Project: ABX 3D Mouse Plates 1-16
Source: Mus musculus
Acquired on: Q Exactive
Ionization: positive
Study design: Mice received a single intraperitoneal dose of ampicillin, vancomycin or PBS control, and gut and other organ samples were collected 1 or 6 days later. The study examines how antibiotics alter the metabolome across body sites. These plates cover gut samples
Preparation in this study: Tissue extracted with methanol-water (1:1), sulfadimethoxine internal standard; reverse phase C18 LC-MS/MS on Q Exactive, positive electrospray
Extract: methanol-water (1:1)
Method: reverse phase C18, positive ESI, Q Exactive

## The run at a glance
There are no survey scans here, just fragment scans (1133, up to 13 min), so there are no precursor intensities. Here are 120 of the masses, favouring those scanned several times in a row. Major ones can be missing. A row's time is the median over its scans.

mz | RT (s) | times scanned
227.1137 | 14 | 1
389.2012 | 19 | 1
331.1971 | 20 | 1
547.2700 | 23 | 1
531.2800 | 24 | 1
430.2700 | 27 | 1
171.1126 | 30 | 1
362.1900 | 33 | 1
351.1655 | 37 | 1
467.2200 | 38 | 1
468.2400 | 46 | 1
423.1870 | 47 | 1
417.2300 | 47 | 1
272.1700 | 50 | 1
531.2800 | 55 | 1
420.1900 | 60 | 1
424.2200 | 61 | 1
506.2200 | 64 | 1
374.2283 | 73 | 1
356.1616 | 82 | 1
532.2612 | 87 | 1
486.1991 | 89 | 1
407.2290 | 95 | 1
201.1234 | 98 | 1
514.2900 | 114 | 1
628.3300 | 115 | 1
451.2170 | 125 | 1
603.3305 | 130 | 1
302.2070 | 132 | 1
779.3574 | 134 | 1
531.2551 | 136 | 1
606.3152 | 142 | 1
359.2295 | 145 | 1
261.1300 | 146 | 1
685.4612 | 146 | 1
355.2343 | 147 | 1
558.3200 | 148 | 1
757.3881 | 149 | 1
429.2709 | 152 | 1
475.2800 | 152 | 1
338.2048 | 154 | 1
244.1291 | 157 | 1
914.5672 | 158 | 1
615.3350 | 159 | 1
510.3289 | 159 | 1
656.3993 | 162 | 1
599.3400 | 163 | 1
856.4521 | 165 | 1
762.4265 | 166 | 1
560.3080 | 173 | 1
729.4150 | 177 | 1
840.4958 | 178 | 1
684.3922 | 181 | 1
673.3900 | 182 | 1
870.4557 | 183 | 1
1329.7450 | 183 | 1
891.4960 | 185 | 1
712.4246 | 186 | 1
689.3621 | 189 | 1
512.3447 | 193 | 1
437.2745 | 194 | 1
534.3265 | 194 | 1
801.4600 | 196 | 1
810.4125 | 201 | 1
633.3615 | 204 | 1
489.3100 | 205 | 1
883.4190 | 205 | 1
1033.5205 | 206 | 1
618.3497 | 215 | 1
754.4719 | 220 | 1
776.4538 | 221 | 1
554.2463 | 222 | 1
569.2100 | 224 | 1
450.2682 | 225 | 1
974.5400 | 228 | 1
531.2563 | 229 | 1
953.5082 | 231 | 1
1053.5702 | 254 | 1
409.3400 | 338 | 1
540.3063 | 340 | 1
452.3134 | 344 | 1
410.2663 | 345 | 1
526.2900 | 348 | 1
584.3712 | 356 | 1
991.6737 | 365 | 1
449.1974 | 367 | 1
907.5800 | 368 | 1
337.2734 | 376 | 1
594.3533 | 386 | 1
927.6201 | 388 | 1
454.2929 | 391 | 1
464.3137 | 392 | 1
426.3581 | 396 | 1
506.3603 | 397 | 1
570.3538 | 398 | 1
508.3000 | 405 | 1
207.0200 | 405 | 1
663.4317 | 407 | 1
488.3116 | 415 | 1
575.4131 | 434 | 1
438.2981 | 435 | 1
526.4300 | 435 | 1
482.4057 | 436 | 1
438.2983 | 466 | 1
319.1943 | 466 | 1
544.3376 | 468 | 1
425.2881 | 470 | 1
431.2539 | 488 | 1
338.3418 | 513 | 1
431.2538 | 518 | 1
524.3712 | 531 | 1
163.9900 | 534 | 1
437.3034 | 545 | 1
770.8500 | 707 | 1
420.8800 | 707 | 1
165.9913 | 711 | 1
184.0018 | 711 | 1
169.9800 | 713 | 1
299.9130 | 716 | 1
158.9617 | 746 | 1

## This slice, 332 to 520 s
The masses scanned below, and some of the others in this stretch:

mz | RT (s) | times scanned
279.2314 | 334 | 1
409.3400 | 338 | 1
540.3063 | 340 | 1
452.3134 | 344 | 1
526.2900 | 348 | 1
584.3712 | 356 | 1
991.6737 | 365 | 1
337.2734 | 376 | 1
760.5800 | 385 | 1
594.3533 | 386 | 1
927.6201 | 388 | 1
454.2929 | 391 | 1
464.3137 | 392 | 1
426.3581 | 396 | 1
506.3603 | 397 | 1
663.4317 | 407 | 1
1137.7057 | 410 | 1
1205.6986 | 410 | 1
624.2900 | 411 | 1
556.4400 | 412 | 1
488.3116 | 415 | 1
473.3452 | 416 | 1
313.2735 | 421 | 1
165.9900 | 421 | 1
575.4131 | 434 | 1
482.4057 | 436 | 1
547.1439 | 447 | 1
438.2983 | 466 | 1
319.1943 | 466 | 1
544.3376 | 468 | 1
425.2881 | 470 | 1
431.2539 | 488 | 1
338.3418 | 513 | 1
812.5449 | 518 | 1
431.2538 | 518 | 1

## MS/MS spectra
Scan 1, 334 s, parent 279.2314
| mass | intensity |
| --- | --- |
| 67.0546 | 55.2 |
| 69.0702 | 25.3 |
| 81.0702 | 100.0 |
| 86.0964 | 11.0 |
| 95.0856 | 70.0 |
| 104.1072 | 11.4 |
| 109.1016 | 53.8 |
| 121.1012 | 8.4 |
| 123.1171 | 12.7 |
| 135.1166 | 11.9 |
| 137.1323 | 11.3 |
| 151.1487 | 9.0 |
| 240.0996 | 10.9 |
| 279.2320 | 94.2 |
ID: By mass alone: 151.1487 C11H19+, 137.1323 C10H17+, 135.1166 C10H15+, 123.1171 C9H15+, 121.1012 C9H13+, 109.1016 C8H13+, 95.0856 C7H11+, 86.0964 C5H12N+, 81.0702 C6H9+, 69.0702 C5H9+, 67.0546 C5H7+.

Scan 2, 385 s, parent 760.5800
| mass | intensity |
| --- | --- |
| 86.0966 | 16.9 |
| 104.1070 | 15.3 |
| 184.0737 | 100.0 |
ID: By mass alone: 104.1070 C5H14NO+, 86.0966 C5H12N+.

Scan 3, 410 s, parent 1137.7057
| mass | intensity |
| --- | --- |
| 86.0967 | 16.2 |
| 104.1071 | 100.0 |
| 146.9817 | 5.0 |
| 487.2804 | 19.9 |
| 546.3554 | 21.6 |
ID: By mass alone: 104.1071 C5H14NO+, 86.0967 C5H12N+.

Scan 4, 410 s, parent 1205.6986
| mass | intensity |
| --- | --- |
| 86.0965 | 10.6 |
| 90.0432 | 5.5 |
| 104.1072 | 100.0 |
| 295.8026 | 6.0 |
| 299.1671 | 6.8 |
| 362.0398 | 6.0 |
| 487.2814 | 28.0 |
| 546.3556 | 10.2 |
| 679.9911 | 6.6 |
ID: By mass alone: 104.1072 C5H14NO+, 86.0965 C5H12N+.

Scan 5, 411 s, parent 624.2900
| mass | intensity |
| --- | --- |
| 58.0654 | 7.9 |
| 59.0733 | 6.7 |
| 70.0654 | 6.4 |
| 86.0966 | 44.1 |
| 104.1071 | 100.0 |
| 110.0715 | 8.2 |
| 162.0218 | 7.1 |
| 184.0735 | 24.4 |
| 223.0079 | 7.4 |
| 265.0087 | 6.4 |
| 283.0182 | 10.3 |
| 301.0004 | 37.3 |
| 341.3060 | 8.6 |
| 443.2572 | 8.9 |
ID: By mass alone: 110.0715 C5H8N3+, 104.1071 C5H14NO+, 86.0966 C5H12N+, 70.0654 C4H8N+, 58.0654 C3H8N+.

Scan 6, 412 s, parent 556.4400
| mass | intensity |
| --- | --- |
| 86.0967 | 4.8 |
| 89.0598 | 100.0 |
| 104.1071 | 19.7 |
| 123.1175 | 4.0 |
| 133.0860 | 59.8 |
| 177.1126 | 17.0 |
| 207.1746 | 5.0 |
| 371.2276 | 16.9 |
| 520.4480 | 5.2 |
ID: [M+NH4]+ of C28H58O9; probably Octaethylene glycol monododecyl ether, CCCCCCCCCCCCOCCOCCOCCOCCOCCOCCOCCOCCO or a near isomer. Class: Organooxygen compounds.
Fragment ions: m/z 371.2276 C16H35O9+; m/z 207.1746 C14H23O+; m/z 177.1126 C8H17O4+; m/z 133.0860 C6H13O3+; m/z 123.1175 C9H15+; m/z 89.0598 C4H9O2+

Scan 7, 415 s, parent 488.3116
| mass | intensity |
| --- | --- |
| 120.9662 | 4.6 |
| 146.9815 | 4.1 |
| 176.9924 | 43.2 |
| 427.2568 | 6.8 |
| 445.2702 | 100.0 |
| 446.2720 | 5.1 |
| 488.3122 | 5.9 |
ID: Likely the lipid LPE O-18:1 (C23H48NO6P, [M+Na]+).
Fragment ions: m/z 488.3122 C23H48NNaO6P+ (precursor); m/z 445.2702 C21H43NaO6P+ (C2H5N lost); m/z 176.9924 C3H7NaO5P+; m/z 146.9815 C2H5NaO4P+

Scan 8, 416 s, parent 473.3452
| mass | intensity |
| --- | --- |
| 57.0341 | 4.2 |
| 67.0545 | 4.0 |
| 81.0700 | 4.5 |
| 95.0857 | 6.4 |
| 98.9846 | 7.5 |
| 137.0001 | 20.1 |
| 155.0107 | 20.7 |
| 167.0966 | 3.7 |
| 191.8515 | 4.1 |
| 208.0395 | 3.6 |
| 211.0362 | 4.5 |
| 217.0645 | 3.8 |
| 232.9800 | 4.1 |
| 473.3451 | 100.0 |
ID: Ion formula probably C24H50NaO7+. This ion alone may not settle the call.

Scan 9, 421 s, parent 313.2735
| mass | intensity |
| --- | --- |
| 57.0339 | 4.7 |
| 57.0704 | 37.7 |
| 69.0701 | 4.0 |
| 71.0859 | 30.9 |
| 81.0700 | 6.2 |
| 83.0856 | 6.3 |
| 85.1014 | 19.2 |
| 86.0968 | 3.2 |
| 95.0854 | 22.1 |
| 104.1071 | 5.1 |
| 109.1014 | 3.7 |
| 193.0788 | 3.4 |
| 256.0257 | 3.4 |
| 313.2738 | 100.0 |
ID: Likely the lipid MG 16:0 (C19H38O4, [M+H-H2O]+).
Fragment ions: m/z 313.2738 C19H37O3+ (precursor); m/z 109.1014 C8H13+; m/z 95.0854 C7H11+; m/z 85.1014 C6H13+; m/z 83.0856 C6H11+; m/z 81.0700 C6H9+; m/z 71.0859 C5H11+; m/z 69.0701 C5H9+; m/z 57.0704 C4H9+; m/z 57.0339 C3H5O+

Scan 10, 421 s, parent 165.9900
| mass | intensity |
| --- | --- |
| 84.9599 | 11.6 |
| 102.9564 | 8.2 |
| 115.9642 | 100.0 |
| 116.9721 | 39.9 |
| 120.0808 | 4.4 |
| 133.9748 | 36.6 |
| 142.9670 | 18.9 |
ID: Likely inorganic or metal-containing ion.

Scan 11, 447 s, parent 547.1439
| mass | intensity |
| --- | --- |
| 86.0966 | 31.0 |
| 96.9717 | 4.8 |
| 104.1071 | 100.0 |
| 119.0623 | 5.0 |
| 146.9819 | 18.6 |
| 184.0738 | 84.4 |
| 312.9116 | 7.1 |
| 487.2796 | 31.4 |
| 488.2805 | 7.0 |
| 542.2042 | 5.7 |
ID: By mass alone: 104.1071 C5H14NO+, 86.0966 C5H12N+.

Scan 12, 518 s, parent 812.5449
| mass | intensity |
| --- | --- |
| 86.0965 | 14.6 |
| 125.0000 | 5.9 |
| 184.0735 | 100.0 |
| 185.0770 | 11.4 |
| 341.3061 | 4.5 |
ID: Ion formula probably C44H79NO10P+. A better scan would help confirm this.
Fragment ions: m/z 341.3061 C21H41O3+; m/z 184.0735 C5H15NO4P+; m/z 125.0000 C2H6O4P+; m/z 86.0965 C5H12N+

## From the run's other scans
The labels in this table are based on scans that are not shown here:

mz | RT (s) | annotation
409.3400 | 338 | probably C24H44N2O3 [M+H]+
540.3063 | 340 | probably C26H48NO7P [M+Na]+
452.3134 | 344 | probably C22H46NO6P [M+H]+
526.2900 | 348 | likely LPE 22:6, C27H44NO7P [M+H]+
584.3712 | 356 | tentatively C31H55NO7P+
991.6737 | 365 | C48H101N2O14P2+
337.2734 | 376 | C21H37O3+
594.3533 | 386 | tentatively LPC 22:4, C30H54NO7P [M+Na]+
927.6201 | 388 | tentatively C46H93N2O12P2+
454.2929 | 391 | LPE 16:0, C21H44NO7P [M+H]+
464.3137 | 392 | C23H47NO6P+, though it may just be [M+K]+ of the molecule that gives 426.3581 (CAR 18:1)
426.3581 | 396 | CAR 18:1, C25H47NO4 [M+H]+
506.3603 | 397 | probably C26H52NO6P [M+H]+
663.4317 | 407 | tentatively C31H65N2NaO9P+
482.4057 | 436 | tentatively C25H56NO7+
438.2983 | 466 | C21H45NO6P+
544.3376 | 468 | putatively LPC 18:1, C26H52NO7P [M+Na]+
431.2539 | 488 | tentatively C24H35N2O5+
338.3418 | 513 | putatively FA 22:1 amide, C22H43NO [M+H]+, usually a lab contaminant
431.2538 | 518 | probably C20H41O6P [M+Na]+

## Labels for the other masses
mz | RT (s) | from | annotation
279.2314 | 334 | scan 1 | unknown
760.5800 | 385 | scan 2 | unknown
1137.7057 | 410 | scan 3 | unknown
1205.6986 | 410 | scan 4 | unknown
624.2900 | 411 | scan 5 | unknown
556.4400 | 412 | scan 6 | likely Octaethylene glycol monododecyl ether or an isomer, C28H58O9 [M+NH4]+, usually a lab contaminant
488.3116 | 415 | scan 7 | likely LPE O-18:1, C23H48NO6P [M+Na]+
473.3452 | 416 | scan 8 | tentatively C24H50NaO7+
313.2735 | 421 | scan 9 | likely MG 16:0, C19H38O4 [M+H-H2O]+
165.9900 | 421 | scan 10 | probably an inorganic or metal-containing ion
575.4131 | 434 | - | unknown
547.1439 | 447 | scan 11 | unknown
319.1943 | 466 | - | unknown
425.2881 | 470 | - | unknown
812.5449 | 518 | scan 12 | tentatively C44H79NO10P+